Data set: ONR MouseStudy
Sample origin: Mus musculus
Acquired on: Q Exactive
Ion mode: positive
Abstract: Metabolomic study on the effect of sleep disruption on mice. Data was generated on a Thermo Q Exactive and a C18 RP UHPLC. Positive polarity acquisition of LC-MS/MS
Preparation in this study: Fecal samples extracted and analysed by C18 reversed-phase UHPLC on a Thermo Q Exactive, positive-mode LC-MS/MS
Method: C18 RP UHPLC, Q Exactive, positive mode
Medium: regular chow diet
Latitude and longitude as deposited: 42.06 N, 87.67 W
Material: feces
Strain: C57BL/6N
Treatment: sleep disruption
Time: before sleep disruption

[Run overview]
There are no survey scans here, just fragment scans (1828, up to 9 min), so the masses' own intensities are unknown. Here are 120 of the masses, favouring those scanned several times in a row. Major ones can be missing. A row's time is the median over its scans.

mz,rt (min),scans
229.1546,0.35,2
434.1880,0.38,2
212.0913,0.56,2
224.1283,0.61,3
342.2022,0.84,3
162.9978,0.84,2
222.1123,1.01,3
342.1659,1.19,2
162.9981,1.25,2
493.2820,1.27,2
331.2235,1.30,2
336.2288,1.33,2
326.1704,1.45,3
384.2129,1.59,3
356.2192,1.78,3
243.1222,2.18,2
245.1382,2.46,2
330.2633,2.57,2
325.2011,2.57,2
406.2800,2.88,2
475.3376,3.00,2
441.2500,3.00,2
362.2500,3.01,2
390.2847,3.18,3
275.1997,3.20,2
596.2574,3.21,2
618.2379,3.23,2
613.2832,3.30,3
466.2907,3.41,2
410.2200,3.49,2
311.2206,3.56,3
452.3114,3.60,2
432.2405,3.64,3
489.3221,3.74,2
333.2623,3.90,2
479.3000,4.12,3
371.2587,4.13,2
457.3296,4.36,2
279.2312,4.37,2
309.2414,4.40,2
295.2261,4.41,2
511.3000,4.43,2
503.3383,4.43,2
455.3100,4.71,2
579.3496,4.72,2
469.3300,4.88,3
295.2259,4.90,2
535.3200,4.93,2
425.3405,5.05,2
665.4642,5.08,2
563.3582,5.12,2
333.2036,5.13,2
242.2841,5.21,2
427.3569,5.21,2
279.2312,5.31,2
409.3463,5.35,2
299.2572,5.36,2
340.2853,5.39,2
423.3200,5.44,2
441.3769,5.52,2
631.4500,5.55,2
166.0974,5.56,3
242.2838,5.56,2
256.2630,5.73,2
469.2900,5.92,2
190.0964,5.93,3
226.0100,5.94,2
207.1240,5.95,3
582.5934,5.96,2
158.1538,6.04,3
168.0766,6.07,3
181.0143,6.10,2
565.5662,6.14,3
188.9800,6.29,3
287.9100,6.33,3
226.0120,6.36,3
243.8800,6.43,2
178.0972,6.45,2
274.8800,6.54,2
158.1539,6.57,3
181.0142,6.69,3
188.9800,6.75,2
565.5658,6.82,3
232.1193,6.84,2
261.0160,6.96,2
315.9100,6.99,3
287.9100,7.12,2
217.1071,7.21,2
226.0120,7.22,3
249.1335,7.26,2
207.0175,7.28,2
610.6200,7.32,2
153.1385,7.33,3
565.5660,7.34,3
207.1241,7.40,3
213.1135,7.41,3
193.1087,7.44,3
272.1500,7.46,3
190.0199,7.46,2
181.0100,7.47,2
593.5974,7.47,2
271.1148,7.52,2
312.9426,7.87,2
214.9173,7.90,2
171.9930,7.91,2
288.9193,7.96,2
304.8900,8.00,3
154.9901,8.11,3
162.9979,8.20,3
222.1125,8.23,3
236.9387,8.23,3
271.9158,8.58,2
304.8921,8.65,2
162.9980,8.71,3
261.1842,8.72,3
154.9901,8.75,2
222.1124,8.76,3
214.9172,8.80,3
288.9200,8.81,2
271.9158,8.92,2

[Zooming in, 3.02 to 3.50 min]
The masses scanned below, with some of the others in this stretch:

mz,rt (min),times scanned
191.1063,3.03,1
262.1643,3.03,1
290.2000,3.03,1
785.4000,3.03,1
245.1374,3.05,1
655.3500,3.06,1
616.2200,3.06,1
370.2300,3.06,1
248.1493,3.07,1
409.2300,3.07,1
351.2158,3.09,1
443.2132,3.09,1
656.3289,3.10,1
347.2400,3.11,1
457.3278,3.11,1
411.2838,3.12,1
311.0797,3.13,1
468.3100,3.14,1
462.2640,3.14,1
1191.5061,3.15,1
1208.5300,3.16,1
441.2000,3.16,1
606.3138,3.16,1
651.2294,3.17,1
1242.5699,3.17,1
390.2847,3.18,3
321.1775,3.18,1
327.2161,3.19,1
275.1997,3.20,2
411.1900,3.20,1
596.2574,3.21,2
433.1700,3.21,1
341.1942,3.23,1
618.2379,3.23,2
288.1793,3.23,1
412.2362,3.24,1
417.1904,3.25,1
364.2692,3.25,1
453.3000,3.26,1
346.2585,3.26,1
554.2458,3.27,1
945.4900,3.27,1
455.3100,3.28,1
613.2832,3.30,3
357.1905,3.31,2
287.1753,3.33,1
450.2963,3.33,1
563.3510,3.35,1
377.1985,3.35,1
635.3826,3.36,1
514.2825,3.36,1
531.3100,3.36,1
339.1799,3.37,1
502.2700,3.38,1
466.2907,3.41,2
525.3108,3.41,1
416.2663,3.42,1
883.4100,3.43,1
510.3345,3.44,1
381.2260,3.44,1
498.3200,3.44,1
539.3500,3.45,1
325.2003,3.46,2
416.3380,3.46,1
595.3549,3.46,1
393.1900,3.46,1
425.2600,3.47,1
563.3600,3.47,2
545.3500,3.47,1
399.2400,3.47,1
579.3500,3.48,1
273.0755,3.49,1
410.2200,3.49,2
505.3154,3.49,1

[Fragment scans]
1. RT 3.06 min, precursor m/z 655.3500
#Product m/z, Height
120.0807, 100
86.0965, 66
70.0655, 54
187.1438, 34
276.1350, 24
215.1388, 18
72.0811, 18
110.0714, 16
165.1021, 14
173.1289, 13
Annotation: C33H47N6O8+; most likely C33H46N6O8 as [M+H]+. No structure assigned. Class: Carboxylic acids and derivatives.

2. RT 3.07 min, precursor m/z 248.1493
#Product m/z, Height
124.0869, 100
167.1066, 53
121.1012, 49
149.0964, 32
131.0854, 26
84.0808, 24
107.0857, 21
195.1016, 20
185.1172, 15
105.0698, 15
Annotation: Ion formula C11H22NO5+; adduct and structure open.

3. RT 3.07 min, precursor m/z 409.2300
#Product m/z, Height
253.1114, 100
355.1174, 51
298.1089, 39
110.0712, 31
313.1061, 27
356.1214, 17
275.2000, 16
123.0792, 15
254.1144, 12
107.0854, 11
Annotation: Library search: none. Formula: undetermined. By mass alone: 107.0854 C8H11+.

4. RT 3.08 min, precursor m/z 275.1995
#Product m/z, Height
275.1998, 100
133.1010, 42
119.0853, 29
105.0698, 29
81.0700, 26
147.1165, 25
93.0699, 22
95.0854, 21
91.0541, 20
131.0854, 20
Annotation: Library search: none. Formula: undetermined. By mass alone: 147.1165 C11H15+, 119.0853 C9H11+, 105.0698 C8H9+, 93.0699 C7H9+, 81.0700 C6H9+.

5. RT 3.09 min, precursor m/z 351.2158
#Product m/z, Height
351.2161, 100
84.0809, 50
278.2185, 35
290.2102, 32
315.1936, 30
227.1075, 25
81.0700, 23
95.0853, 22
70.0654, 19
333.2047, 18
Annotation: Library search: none. Formula: undetermined. Mass differences fit H2O to 333.2047, 2 H2O to 315.1936. By mass alone: 95.0853 C7H11+, 84.0809 C5H10N+, 81.0700 C6H9+, 70.0654 C4H8N+. Possible markers: 84.0809 (lysine or pipecolate immonium), 70.0654 (proline immonium).

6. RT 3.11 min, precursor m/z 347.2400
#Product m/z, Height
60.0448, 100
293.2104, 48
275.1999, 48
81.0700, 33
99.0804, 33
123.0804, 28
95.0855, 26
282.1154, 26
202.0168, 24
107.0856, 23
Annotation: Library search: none. Formula: undetermined. By mass alone: 107.0856 C8H11+, 95.0855 C7H11+, 81.0700 C6H9+, 60.0448 C2H6NO+.

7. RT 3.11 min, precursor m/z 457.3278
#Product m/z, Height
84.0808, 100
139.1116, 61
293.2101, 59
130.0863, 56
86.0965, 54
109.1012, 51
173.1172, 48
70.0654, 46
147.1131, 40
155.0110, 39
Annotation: Tentative composition C24H45N2O6+.

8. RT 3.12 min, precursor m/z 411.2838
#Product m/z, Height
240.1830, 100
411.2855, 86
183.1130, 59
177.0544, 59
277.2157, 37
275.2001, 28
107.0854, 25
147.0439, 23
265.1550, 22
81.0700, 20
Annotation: Tentative composition C22H39N2O5+.

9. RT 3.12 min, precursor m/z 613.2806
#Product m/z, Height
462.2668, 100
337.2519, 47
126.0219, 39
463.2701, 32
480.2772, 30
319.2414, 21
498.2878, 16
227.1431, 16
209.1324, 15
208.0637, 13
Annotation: [M+NH4]+ of C26H45NO10S2; a weak lead is 3-Sulfocholyltaurine, CC(CCC(=O)NCCS(=O)(=O)O)C1CCC2C3C(O)CC4CC(OS(=O)(=O)O)CCC4(C)C3CC(O)C12C or something close to it. Class: Steroids and steroid derivatives.
Candidates for C26H45NO10S2 [M+NH4]+, with the chance of each:
  3-Sulfocholyltaurine, CC(CCC(=O)NCCS(=O)(=O)O)C1CCC2C3C(O)CC4CC(OS(=O)(=O)O)CCC4(C)C3CC(O)C12C: 0.28
  CC(CCC(=O)NCCS(=O)(=O)O)C1CCC2C3C(OS(=O)(=O)O)CC4CC(O)CCC4(C)C3CC(O)C12C: 0.14
  CC(CCC(=O)NCCS(=O)(=O)O)C1CCC2C3C(O)CC4CC(O)CCC4(C)C3CC(OS(=O)(=O)O)C12C (in silico): 0.03
  none of these: 0.55

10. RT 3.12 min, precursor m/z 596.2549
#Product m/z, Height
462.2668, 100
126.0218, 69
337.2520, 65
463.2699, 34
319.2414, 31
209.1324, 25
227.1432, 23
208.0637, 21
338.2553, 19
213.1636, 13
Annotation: [M+H]+ of C26H45NO10S2; a weak lead is 3-Sulfocholyltaurine, CC(CCC(=O)NCCS(=O)(=O)O)C1CCC2C3C(O)CC4CC(OS(=O)(=O)O)CCC4(C)C3CC(O)C12C or something close to it. Class: Steroids and steroid derivatives.
Candidates for C26H45NO10S2 [M+H]+, with the chance of each:
  3-Sulfocholyltaurine, CC(CCC(=O)NCCS(=O)(=O)O)C1CCC2C3C(O)CC4CC(OS(=O)(=O)O)CCC4(C)C3CC(O)C12C: 0.40
  CC(CCC(=O)NCCS(=O)(=O)O)C1CCC2C3C(OS(=O)(=O)O)CC4CC(O)CCC4(C)C3CC(O)C12C: 0.13
  CC(CCC(=O)NCCS(=O)(=O)O)C1CCC2C3C(OS(=O)(=O)O)C(O)C4CC(O)CCC4(C)C3CCC12C: 0.06
  none of these: 0.41

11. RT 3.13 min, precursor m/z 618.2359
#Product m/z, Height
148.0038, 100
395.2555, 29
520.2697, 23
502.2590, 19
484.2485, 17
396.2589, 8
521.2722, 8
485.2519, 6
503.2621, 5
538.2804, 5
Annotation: Appears at about the same time as scan 9, and the two masses fit one molecule, C26H45NO10S2, as [M+NH4]+ there and [M+Na]+ here. [M+Na]+ of C26H45NO10S2; a weak lead is 3-Sulfocholyltaurine, CC(CCC(=O)NCCS(=O)(=O)O)C1CCC2C3C(O)CC4CC(OS(=O)(=O)O)CCC4(C)C3CC(O)C12C or something close to it. Class: Steroids and steroid derivatives.
Candidates for C26H45NO10S2 [M+Na]+, with the chance of each:
  3-Sulfocholyltaurine, CC(CCC(=O)NCCS(=O)(=O)O)C1CCC2C3C(O)CC4CC(OS(=O)(=O)O)CCC4(C)C3CC(O)C12C: 0.14
  CC(CCC(=O)NCCS(=O)(=O)O)C1CCC2C3C(OS(=O)(=O)O)CC4CC(O)CCC4(C)C3CC(O)C12C: 0.09
  CC(CCC(=O)NCCS(=O)(=O)O)C1CCC2C3C(OS(=O)(=O)O)C(O)C4CC(O)CCC4(C)C3CCC12C: 0.07
  none of these: 0.70

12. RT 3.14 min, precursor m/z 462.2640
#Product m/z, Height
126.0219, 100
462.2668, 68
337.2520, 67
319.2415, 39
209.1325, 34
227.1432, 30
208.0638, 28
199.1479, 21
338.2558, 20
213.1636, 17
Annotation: Tentative composition C26H40NO4S+. May be an in-source fragment.

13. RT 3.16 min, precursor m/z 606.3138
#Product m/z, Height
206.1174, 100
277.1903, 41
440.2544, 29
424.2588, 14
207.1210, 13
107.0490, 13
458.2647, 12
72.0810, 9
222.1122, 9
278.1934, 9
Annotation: Tentative composition C34H44N3O7+.
Candidates for C34H43N3O7 [M+H]+, with the chance of each:
  O=C(CCc1ccc(O)cc1)NCCCCN(CCCNC(=O)CCc1ccc(O)cc1)C(=O)CCc1ccc(O)c(O)c1 (in silico): 0.06
  O=C(CCc1ccc(O)c(O)c1)NCCCCN(CCCNC(=O)CCc1ccc(O)cc1)C(=O)CCc1ccc(O)cc1 (in silico): 0.04
  none of these: 0.90

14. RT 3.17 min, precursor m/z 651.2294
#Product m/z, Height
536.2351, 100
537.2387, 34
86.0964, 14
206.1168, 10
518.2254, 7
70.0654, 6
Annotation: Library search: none. Formula: undetermined. By mass alone: 86.0964 C5H12N+, 70.0654 C4H8N+.

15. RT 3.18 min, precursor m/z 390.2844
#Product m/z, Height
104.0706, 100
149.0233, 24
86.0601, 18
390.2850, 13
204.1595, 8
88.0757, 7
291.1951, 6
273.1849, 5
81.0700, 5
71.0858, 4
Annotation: Tentative composition C20H40NO6+. This scan alone may not settle the call.

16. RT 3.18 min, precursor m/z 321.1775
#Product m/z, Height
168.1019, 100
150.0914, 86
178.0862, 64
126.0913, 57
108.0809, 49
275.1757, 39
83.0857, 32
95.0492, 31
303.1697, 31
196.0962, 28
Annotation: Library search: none. Formula candidates: C15H26N2NaO4+ 0.09. By mass alone: 108.0809 C7H10N+, 83.0857 C6H11+.

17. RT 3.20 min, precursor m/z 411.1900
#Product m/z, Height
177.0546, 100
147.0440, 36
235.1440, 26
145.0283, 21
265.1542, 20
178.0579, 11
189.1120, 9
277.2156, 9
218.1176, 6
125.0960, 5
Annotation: Likely COc1cc(C=CC(=O)NCCCCNC(=O)C=Cc2ccc(O)cc2)ccc1O (C23H26N2O5, [M+H]+). Class: Cinnamic acids and derivatives.
Candidates for C23H26N2O5 [M+H]+, with the chance of each:
  COc1cc(C=CC(=O)NCCCCNC(=O)C=Cc2ccc(O)cc2)ccc1O: 0.71
  Coumaroyl feruloylputrescine, COc1cc(C=CC(=O)N(CCCCN)C(=O)C=Cc2ccc(O)cc2)ccc1O: 0.04
  none of these: 0.25

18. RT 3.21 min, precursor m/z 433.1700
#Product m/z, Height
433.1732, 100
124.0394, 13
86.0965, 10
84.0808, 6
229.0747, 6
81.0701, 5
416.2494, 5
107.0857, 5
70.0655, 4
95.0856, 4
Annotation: Appears at about the same time as scan 17, and together they fit one molecule, C23H26N2O5, as [M+H]+ there and [M+Na]+ here. Going by this scan only: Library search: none. Formula: undetermined. By mass alone: 107.0857 C8H11+, 86.0965 C5H12N+, 84.0808 C5H10N+, 81.0701 C6H9+, 70.0655 C4H8N+. Possible markers: 86.0965 (leucine or isoleucine immonium), 84.0808 (lysine or pipecolate immonium), 70.0655 (proline immonium).

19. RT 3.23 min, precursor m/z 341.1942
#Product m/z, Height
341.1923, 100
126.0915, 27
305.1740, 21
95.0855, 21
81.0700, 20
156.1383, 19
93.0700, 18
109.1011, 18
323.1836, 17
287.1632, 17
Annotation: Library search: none. Formula: undetermined. Mass differences fit H2O to 323.1836, 2 H2O to 305.1740, 3 H2O to 287.1632. By mass alone: 109.1011 C8H13+, 95.0855 C7H11+, 93.0700 C7H9+, 81.0700 C6H9+.

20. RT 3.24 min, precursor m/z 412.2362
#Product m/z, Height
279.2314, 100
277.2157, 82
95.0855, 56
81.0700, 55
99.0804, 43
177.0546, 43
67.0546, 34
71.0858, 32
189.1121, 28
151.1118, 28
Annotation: Tentative composition C18H38NO7S+. This scan alone may not settle the call.

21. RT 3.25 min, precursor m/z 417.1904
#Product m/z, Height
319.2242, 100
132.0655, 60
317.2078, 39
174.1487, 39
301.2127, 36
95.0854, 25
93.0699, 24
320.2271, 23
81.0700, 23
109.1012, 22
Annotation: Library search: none. Formula: undetermined. By mass alone: 132.0655 C5H10NO3+, 109.1012 C8H13+, 95.0854 C7H11+, 93.0699 C7H9+, 81.0700 C6H9+.

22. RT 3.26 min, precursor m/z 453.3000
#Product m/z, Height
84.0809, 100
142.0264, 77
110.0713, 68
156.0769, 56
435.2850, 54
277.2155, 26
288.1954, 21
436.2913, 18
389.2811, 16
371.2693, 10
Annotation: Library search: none. Formula: undetermined. By mass alone: 84.0809 C5H10N+. Possible markers: 84.0809 (lysine or pipecolate immonium).

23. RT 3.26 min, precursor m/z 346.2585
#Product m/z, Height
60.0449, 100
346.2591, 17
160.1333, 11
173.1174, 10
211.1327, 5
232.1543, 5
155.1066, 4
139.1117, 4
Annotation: Tentative composition C18H36NO5+. This scan alone may not settle the call.

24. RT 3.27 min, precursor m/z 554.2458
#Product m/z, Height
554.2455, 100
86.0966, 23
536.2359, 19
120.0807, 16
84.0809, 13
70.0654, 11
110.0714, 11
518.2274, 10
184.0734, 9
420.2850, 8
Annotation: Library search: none. Formula: undetermined. Mass differences fit H2O to 536.2359, 2 H2O to 518.2274. By mass alone: 120.0807 C8H10N+, 86.0966 C5H12N+, 84.0809 C5H10N+, 70.0654 C4H8N+. Possible markers: 120.0807 (phenylalanine immonium), 84.0809 (lysine or pipecolate immonium), 70.0654 (proline immonium).

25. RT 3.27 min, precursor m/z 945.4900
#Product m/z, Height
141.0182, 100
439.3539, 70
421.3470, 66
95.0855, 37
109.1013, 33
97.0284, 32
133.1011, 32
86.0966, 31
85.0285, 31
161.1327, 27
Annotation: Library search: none. Formula: undetermined. By mass alone: 161.1327 C12H17+, 109.1013 C8H13+, 95.0855 C7H11+, 86.0966 C5H12N+, 85.0285 C4H5O2+. Possible markers: 86.0966 (leucine or isoleucine immonium).

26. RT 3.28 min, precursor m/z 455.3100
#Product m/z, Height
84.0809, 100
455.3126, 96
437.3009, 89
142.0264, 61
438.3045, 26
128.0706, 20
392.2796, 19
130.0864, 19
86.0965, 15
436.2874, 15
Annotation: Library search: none. Formula: undetermined. Mass differences fit H2O to 437.3009. By mass alone: 86.0965 C5H12N+, 84.0809 C5H10N+. Possible markers: 86.0965 (leucine or isoleucine immonium), 84.0809 (lysine or pipecolate immonium).

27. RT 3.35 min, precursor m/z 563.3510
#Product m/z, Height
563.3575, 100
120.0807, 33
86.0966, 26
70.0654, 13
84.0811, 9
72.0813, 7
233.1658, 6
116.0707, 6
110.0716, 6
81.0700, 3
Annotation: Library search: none. Formula candidates: C31H51N2O5S+ 0.18. By mass alone: 120.0807 C8H10N+, 86.0966 C5H12N+, 84.0811 C5H10N+, 72.0813 C4H10N+, 70.0654 C4H8N+. Possible markers: 120.0807 (phenylalanine immonium), 86.0966 (leucine or isoleucine immonium), 84.0811 (lysine or pipecolate immonium).

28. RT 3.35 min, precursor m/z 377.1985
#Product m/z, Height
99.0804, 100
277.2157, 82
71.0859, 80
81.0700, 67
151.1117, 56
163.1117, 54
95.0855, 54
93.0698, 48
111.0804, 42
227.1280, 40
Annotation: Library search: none. Formula: undetermined. By mass alone: 95.0855 C7H11+, 93.0698 C7H9+, 81.0700 C6H9+, 71.0859 C5H11+.

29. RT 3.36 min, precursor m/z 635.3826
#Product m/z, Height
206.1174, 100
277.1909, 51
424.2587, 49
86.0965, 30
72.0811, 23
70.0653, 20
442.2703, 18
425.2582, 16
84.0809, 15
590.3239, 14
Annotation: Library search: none. Formula: undetermined. Mass differences fit C2H7N to 590.3239. By mass alone: 86.0965 C5H12N+, 84.0809 C5H10N+, 72.0811 C4H10N+, 70.0653 C4H8N+. Possible markers: 86.0965 (leucine or isoleucine immonium), 70.0653 (proline immonium).

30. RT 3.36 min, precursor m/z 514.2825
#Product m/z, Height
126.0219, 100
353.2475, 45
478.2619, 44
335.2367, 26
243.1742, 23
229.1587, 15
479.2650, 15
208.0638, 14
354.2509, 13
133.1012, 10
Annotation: [M+H]+ of C26H43NO7S; probably CC(CCC(=O)NCCS(=O)(=O)O)C1CCC2C3C(O)CC4CC(=O)CCC4(C)C3CC(O)C12C or a near isomer. Class: Steroids and steroid derivatives.

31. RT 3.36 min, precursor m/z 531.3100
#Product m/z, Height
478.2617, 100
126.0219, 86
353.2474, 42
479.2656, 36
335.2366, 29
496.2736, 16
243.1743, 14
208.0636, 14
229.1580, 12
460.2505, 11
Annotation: Elutes with scan 30, and the two masses fit one molecule, C26H43NO7S, as [M+H]+ there and [M+NH4]+ here. The ion is then C26H47N2O7S+.
Candidates for C26H43NO7S [M+NH4]+, with the chance of each:
  CC(CCC(=O)NCCS(=O)(=O)O)C1CCC2C3C(=O)C(O)C4CC(O)CCC4(C)C3CCC12C (in silico): 0.14
  none of these: 0.86

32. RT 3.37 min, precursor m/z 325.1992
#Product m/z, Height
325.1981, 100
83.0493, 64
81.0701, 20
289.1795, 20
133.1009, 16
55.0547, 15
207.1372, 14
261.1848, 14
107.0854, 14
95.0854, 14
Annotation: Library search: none. Formula: undetermined. Mass differences fit 2 H2O to 289.1795, CH2O2 + H2O to 261.1848. By mass alone: 107.0854 C8H11+, 95.0854 C7H11+, 81.0701 C6H9+, 55.0547 C4H7+.

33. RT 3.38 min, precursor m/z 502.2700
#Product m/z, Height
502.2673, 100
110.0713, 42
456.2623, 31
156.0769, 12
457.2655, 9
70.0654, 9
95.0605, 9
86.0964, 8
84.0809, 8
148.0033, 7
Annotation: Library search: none. Formula candidates: C30H36N3O4+ 0.29. By mass alone: 95.0605 C5H7N2+, 86.0964 C5H12N+, 84.0809 C5H10N+, 70.0654 C4H8N+. Possible markers: 86.0964 (leucine or isoleucine immonium), 84.0809 (lysine or pipecolate immonium), 70.0654 (proline immonium).

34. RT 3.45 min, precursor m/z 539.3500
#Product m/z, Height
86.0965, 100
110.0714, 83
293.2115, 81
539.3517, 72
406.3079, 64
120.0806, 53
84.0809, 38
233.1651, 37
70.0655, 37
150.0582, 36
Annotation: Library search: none. Formula: undetermined. By mass alone: 120.0806 C8H10N+, 86.0965 C5H12N+, 84.0809 C5H10N+, 70.0655 C4H8N+. Possible markers: 120.0806 (phenylalanine immonium), 86.0965 (leucine or isoleucine immonium), 84.0809 (lysine or pipecolate immonium).

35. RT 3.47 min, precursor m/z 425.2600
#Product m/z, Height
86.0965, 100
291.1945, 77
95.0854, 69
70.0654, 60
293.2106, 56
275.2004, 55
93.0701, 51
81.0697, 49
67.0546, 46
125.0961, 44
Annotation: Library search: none. Formula: undetermined. By mass alone: 95.0854 C7H11+, 93.0701 C7H9+, 86.0965 C5H12N+, 81.0697 C6H9+, 70.0654 C4H8N+. Possible markers: 86.0965 (leucine or isoleucine immonium), 70.0654 (proline immonium).

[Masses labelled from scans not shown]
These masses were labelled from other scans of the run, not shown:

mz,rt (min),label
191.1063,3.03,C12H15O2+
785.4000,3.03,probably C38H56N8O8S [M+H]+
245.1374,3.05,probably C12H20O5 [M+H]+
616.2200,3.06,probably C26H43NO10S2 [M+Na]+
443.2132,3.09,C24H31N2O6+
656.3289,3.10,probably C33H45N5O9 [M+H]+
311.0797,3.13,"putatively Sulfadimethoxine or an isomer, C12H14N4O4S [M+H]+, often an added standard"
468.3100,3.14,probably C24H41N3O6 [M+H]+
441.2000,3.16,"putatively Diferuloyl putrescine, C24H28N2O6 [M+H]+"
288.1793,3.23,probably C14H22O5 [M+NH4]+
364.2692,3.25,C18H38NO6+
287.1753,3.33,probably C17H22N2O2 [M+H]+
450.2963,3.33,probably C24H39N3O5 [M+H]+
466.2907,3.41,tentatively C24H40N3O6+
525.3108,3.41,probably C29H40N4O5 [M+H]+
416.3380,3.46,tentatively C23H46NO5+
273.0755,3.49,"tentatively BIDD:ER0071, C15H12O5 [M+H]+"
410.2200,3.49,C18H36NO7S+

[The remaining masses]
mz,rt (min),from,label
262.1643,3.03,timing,probably [M+NH4]+ of the molecule that gives 245.1374 (C12H20O5)
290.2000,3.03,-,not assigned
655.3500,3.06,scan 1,probably C33H46N6O8 [M+H]+
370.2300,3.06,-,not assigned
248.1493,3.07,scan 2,C11H22NO5+
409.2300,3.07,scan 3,not assigned
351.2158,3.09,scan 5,not assigned
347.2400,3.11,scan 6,not assigned
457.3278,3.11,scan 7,tentatively C24H45N2O6+
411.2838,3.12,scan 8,tentatively C22H39N2O5+
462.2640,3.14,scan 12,tentatively C26H40NO4S+
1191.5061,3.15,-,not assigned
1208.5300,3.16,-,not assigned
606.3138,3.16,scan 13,tentatively C34H44N3O7+
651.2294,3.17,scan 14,not assigned
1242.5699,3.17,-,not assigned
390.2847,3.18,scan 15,tentatively C20H40NO6+
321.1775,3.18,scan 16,not assigned
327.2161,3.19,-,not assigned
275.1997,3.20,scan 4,not assigned
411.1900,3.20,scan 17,"likely COc1cc(C=CC(=O)NCCCCNC(=O)C=Cc2ccc(O)cc2)ccc1O, C23H26N2O5 [M+H]+"
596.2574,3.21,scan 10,"tentatively 3-Sulfocholyltaurine or an isomer, C26H45NO10S2 [M+H]+"
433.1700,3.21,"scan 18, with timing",probably [M+Na]+ of the molecule that gives 411.1900 (C23H26N2O5)
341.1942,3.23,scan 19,not assigned
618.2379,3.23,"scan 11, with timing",probably [M+Na]+ of the molecule that gives 596.2574 (tentatively 3-Sulfocholyltaurine or an isomer)
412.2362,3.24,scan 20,tentatively C18H38NO7S+
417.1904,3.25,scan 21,not assigned
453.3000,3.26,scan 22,not assigned
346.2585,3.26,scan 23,tentatively C18H36NO5+
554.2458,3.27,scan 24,not assigned
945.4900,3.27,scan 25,not assigned
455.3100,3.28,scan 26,not assigned
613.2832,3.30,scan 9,"tentatively 3-Sulfocholyltaurine or an isomer, C26H45NO10S2 [M+NH4]+"
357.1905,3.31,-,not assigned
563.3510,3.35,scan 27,not assigned
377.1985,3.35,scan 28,not assigned
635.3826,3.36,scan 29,not assigned
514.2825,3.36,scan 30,"likely CC(CCC(=O)NCCS(=O)(=O)O)C1CCC2C3C(O)CC4CC(=O)CCC4(C)C3CC(O)C12C or an isomer, C26H43NO7S [M+H]+"
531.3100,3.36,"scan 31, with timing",probably [M+NH4]+ of the molecule that gives 514.2825 (C26H43NO7S)
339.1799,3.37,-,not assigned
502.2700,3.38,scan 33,not assigned
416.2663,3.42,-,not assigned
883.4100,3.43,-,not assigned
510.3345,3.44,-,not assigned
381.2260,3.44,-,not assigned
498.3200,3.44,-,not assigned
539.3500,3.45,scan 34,not assigned
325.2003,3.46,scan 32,not assigned
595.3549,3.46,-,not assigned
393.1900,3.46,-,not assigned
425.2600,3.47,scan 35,not assigned
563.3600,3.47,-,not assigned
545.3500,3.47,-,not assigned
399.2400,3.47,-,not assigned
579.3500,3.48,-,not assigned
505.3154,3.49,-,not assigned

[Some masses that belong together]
- At 3.05 min, 2 masses probably come from one molecule, C12H20O5: 245.1374 [M+H]+ and 262.1643 [M+NH4]+.
- At 3.20 min, 2 masses probably come from one molecule, likely COc1cc(C=CC(=O)NCCCCNC(=O)C=Cc2ccc(O)cc2)ccc1O (C23H26N2O5): 411.1900 [M+H]+ and 433.1700 [M+Na]+.
- At 3.21 min, 2 masses probably come from one molecule, tentatively 3-Sulfocholyltaurine or an isomer (C26H45NO10S2): 596.2574 [M+H]+ and 618.2379 [M+Na]+.
- At 3.36 min, 2 masses probably come from one molecule, likely CC(CCC(=O)NCCS(=O)(=O)O)C1CCC2C3C(O)CC4CC(=O)CCC4(C)C3CC(O)C12C or an isomer (C26H43NO7S): 514.2825 [M+H]+ and 531.3100 [M+NH4]+.